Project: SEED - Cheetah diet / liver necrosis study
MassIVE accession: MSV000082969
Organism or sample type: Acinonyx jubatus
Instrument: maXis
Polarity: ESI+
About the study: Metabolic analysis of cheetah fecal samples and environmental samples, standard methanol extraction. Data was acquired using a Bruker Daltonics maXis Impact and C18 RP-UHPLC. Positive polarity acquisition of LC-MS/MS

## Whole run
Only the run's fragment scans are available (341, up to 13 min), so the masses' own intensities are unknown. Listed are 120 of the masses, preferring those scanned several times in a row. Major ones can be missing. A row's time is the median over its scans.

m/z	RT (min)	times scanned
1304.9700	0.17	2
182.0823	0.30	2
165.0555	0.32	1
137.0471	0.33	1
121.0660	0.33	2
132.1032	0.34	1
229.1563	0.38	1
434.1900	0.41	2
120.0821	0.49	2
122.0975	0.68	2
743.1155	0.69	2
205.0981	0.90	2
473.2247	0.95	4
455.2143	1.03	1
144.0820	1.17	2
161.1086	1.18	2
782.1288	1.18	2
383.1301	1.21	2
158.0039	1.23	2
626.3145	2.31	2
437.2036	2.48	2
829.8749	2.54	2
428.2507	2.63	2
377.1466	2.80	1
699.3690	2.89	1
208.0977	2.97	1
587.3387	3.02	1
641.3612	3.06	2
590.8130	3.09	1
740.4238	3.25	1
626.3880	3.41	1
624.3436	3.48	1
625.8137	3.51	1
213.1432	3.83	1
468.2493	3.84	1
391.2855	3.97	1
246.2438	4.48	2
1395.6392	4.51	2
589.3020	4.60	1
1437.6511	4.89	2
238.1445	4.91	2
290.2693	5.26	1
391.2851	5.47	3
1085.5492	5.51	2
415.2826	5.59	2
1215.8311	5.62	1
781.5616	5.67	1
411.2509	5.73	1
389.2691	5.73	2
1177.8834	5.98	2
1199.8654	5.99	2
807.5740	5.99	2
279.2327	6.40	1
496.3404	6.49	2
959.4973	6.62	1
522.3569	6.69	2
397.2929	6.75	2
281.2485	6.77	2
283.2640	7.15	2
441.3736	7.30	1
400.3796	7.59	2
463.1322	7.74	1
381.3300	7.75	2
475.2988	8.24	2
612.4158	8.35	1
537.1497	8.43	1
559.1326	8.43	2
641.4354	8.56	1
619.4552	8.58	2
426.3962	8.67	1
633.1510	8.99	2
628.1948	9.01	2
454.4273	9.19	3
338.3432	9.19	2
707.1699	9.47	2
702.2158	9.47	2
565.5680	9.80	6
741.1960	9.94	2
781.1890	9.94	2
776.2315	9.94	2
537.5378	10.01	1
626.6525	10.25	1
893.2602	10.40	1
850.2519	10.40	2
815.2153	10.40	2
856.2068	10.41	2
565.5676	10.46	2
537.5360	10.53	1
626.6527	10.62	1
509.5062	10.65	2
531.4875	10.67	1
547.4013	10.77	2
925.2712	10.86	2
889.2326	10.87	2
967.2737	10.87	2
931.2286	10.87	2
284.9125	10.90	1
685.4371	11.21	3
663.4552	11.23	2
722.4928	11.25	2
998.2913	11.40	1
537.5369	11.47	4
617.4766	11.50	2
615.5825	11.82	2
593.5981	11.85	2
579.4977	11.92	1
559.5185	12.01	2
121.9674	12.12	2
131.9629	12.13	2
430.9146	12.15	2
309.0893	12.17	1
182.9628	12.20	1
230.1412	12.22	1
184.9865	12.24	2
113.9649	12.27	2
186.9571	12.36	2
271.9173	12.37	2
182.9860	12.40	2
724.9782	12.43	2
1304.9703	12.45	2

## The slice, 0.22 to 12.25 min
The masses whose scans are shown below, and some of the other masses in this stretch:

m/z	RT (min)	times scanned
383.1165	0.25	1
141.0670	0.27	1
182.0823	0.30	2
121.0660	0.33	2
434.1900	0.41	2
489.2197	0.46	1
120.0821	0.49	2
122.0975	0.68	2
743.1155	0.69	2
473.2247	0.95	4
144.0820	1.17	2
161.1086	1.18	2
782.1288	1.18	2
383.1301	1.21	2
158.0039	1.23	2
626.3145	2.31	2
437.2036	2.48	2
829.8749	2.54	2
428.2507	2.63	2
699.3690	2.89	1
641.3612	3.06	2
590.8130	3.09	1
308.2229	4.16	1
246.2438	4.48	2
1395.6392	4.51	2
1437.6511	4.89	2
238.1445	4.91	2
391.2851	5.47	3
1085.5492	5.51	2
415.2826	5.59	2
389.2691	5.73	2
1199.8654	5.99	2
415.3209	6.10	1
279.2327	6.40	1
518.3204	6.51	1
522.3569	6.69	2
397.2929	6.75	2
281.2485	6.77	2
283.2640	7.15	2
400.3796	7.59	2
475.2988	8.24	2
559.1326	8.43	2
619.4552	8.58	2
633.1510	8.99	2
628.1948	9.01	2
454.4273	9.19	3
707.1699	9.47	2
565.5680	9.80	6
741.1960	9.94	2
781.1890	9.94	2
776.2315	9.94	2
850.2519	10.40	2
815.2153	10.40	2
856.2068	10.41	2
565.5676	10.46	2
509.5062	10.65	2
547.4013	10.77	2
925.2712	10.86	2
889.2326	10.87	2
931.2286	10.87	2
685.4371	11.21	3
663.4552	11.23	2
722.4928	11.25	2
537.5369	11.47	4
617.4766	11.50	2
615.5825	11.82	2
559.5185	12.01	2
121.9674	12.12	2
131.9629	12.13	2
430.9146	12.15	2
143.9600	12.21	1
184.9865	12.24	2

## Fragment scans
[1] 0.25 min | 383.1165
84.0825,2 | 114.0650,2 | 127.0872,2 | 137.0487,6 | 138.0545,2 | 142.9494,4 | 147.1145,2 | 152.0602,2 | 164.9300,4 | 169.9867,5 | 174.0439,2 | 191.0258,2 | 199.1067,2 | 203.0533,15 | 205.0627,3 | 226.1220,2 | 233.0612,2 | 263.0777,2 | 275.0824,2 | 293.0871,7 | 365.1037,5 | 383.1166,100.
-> Neutral losses: C6H12O6 to 203.0533.

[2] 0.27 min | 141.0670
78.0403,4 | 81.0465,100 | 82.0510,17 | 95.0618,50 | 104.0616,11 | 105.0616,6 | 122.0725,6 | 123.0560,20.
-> Neutral losses: H2O to 123.0560, CH2O2 to 95.0618, C2H4O2 to 81.0465. Low-mass fragments fit 95.0618 C5H7N2+.

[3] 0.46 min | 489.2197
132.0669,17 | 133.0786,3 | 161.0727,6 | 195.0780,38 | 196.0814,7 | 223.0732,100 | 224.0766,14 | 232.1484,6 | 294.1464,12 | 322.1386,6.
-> Low-mass fragments fit 132.0669 C5H10NO3+. Ranked ion formulas (unconfirmed): C20H33N4O10+ 0.09.

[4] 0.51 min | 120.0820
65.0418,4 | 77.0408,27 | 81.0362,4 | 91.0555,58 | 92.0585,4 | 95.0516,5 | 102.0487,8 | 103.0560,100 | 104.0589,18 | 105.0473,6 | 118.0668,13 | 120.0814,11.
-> Neutral losses: NH3 to 103.0560. Low-mass fragments fit 118.0668 C8H8N+, 91.0555 C7H7+. Often a marker: 91.0555 (benzyl or tropylium); isomers are possible.

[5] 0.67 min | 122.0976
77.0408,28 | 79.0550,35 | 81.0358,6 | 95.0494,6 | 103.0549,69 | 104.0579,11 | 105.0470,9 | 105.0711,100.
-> Neutral losses: NH3 to 105.0711, C2H7N to 77.0408. Low-mass fragments fit 105.0711 C8H9+, 79.0550 C6H7+.

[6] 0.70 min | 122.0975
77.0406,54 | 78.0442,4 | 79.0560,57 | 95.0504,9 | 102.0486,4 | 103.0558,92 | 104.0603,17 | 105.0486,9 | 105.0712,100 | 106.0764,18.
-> Neutral losses: NH3 to 105.0712, C2H7N to 77.0406. Low-mass fragments fit 105.0712 C8H9+.

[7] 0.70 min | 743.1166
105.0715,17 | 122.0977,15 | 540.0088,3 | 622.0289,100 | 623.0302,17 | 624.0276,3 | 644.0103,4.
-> Low-mass fragments fit 122.0977 C8H12N+, 105.0715 C8H9+.

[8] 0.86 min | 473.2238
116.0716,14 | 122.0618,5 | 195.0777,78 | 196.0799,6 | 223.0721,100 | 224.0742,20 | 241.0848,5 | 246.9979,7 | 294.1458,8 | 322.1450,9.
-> Low-mass fragments fit 122.0618 C7H8NO+, 116.0716 C5H10NO2+.

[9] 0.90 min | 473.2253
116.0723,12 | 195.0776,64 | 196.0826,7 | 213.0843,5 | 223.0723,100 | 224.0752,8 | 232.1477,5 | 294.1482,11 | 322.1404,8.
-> Tentative composition C20H33N4O9+. This ion alone may not settle the call.

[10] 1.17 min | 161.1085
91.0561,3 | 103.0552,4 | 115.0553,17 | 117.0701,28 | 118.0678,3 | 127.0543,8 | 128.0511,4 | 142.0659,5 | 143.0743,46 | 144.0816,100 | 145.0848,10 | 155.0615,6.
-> Neutral losses: NH3 to 144.0816. [M+H]+ of C10H12N2, probably Tryptamine, NCCc1c[nH]c2ccccc12.
Structure candidates for C10H12N2 [M+H]+, most likely first: 83% Tryptamine, NCCc1c[nH]c2ccccc12 | 17% none of these

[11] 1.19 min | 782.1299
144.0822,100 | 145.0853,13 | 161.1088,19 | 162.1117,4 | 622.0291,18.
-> Low-mass fragments fit 161.1088 C10H13N2+, 144.0822 C10H10N+.

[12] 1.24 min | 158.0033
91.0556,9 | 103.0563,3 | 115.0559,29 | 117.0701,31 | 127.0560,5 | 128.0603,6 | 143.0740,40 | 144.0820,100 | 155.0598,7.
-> Unknown.

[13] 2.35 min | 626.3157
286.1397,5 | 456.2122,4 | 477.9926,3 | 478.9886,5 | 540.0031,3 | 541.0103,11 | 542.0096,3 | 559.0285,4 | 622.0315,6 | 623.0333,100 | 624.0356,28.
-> Tentative composition C27H44N7O10+. This spectrum alone may not be enough to confirm it. Some main peaks are unassigned, so the spectrum may be mixed.

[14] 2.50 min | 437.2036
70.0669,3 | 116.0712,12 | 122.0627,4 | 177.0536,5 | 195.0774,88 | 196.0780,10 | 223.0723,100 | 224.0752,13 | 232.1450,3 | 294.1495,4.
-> Tentative composition C20H29N4O7+.

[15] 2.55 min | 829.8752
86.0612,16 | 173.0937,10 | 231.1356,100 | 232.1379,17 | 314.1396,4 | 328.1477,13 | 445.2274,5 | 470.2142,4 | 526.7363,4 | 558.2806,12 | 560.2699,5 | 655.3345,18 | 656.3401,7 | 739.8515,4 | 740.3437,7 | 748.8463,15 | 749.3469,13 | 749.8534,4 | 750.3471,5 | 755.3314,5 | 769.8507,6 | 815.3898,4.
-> Low-mass fragments fit 173.0937 C7H13N2O3+, 86.0612 C4H8NO+.

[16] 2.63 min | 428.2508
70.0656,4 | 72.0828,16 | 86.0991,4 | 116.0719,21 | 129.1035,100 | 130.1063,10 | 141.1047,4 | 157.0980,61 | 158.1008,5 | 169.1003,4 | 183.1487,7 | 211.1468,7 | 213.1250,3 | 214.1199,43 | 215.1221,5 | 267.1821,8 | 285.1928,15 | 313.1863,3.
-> Tentatively CC(C)C(NC(=O)CN)C(=O)NCC(=O)NC(C(=O)N1CCCC1C(=O)O)C(C)C or a related isomer (C19H33N5O6, [M+H]+).

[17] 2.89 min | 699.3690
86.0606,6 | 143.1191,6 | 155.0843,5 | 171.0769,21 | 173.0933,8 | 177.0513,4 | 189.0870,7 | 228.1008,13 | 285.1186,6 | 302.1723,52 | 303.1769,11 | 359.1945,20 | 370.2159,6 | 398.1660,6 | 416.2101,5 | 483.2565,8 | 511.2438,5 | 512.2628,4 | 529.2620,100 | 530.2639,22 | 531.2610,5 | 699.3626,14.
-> Low-mass fragments fit 173.0933 C7H13N2O3+, 171.0769 C7H11N2O3+, 143.1191 C7H15N2O+, 86.0606 C4H8NO+. Ranked ion formulas (unconfirmed): C39H48FN6O5+ 0.23.

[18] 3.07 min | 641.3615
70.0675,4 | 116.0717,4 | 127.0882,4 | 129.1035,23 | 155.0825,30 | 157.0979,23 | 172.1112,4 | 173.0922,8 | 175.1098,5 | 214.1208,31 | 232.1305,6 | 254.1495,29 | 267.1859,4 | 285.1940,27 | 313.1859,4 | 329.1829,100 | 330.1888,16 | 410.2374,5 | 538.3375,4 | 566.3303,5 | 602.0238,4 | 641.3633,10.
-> Tentatively CC(C)C(NC(=O)CN)C(=O)NCC(=O)NC(C(=O)N1CCCC1C(=O)NCC(=O)NC(C(=O)NCC(=O)O)C(C)C)C(C)C or a related isomer (C28H48N8O9, [M+H]+). Class: Polypeptides.

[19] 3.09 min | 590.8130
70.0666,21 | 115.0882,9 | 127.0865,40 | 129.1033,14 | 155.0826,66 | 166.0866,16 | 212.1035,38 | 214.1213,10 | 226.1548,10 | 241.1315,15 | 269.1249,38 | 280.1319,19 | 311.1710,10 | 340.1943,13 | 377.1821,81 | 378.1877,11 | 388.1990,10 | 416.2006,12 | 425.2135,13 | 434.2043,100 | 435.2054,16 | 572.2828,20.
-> Low-mass fragments fit 115.0882 C5H11N2O+, 70.0666 C4H8N+. Often a marker: 70.0666 (proline immonium); isomers are possible.

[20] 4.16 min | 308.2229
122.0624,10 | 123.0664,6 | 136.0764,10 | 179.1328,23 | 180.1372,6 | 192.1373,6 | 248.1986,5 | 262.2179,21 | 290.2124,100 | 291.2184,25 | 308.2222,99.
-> Neutral losses: CH2O2 to 262.2179. Ranked ion formulas (unconfirmed): C18H30NO3+ 0.95. The first would be C18H29NO3 as [M+H]+.

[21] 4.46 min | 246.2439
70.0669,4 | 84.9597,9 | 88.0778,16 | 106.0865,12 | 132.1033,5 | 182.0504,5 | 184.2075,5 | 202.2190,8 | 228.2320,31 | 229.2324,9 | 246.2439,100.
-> Ion formula C14H32NO2+; adduct and structure open. This scan alone may not settle the call.

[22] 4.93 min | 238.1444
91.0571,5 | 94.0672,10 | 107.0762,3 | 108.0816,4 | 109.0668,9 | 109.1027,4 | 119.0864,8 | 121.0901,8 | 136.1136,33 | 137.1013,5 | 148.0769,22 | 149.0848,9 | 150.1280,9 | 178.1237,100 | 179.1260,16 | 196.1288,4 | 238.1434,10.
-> Neutral losses: C2H4O2 to 178.1237. C13H20NO3+; most likely C13H19NO3 as [M+H]+. No structure assigned.

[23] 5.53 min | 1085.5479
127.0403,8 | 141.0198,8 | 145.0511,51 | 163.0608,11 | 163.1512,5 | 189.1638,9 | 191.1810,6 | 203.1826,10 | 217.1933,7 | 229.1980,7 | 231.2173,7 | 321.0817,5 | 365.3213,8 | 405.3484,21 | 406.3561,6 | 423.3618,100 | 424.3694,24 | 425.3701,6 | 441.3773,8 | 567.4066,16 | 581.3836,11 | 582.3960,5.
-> Low-mass fragments fit 141.0198 C6H5O4+, 127.0403 C6H7O3+.

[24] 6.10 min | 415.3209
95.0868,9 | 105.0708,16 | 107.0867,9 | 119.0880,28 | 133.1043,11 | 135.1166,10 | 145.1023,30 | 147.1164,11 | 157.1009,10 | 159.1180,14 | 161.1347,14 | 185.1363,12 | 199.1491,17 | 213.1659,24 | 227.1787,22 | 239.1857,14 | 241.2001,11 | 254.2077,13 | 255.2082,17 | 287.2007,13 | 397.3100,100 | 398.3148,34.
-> Tentative composition C27H43O3+. Possibly formed in the source.

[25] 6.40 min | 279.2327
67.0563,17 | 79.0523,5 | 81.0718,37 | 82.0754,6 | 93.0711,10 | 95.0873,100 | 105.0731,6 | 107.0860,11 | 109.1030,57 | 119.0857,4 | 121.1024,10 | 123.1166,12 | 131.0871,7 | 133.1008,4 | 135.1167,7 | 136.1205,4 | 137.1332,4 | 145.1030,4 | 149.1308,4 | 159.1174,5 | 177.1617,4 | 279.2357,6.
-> Ion formula C18H31O2+; adduct and structure open. This scan alone may not settle the call.

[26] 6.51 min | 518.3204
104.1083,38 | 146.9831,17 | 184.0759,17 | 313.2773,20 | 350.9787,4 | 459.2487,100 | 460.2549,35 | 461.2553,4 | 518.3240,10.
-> Neutral losses: C3H9N to 459.2487. Tentative composition C24H50NNaO7P+. This ion alone may not settle the call.

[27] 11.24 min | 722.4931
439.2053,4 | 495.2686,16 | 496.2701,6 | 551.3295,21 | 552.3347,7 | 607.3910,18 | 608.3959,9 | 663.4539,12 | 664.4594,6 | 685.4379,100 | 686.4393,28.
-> No confident match or formula.

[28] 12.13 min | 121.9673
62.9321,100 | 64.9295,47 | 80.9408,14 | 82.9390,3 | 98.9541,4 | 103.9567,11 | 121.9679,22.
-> Likely inorganic or metal-containing ion.

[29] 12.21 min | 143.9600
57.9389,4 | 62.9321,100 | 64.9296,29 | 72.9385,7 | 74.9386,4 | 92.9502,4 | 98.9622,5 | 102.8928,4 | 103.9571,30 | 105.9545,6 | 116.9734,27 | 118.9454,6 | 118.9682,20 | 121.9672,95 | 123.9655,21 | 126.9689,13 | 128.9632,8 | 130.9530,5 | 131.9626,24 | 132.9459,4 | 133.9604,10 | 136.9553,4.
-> Likely inorganic or metal-containing ion.

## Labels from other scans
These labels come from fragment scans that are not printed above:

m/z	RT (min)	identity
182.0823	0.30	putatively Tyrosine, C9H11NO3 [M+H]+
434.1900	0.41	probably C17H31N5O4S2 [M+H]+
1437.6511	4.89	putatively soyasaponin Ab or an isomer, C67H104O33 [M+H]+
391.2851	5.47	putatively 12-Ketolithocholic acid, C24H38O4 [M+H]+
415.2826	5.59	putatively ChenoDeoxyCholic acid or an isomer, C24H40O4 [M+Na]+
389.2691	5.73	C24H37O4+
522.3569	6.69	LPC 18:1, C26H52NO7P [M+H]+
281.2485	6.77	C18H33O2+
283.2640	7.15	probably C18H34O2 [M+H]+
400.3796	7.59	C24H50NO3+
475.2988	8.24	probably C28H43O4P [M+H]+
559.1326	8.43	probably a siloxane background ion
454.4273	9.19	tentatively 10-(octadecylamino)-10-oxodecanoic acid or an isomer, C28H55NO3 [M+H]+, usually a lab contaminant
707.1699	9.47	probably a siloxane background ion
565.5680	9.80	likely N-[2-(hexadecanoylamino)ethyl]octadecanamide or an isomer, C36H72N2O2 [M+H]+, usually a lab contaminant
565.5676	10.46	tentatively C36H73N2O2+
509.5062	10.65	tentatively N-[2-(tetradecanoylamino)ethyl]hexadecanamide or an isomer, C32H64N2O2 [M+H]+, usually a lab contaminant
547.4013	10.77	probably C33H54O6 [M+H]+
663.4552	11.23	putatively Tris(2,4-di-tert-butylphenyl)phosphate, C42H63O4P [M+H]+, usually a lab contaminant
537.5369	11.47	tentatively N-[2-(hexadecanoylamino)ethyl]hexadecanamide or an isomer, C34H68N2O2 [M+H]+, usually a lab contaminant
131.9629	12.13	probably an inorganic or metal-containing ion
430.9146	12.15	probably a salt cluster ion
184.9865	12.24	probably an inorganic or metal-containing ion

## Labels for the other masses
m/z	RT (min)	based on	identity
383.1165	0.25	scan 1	unassigned
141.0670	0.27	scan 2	unassigned
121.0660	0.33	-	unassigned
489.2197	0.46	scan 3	unassigned
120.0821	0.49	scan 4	unassigned
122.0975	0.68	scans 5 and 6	unassigned
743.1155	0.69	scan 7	unassigned
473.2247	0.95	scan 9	tentatively C20H33N4O9+
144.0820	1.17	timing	probably [M+H-NH3]+ of the molecule that gives 161.1086 (likely Tryptamine)
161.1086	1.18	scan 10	likely Tryptamine, C10H12N2 [M+H]+
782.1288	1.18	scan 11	unassigned
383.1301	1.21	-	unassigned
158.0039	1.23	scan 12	unassigned
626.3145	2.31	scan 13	tentatively C27H44N7O10+ (the spectrum may be mixed)
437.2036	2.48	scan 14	tentatively C20H29N4O7+
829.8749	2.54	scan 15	unassigned
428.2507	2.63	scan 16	tentatively CC(C)C(NC(=O)CN)C(=O)NCC(=O)NC(C(=O)N1CCCC1C(=O)O)C(C)C or an isomer, C19H33N5O6 [M+H]+
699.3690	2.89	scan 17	unassigned
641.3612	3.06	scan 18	tentatively CC(C)C(NC(=O)CN)C(=O)NCC(=O)NC(C(=O)N1CCCC1C(=O)NCC(=O)NC(C(=O)NCC(=O)O)C(C)C)C(C)C or an isomer, C28H48N8O9 [M+H]+
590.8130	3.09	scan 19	unassigned
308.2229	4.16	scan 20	unassigned
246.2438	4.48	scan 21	probably C14H32NO2+
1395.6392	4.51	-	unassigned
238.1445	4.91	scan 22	probably C13H19NO3 [M+H]+
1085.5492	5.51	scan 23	unassigned
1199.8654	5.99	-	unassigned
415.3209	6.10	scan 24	tentatively C27H43O3+
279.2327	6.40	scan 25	probably C18H31O2+
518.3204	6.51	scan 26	tentatively C24H50NNaO7P+
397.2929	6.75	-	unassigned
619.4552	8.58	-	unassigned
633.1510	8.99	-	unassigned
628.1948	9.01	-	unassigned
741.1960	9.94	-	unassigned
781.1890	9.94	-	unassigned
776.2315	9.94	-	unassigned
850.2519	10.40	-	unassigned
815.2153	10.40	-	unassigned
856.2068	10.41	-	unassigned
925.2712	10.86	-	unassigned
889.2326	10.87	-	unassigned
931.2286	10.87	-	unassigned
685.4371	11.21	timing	probably [M+Na]+ of the molecule that gives 663.4552 (putatively Tris(2,4-di-tert-butylphenyl)phosphate), usually a lab contaminant
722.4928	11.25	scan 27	unassigned
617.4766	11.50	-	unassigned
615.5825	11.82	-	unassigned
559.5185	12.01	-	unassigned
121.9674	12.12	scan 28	probably an inorganic or metal-containing ion
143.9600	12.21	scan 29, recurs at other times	probably an inorganic or metal-containing ion (perhaps background, or a peak's tail)

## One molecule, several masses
- At 1.18 min, 2 masses probably come from one molecule, likely Tryptamine (C10H12N2): 161.1086 [M+H]+ and 144.0820 [M+H-NH3]+.
- At 11.23 min, 2 masses probably come from one molecule, putatively Tris(2,4-di-tert-butylphenyl)phosphate (C42H63O4P), usually a lab contaminant: 663.4552 [M+H]+ and 685.4371 [M+Na]+.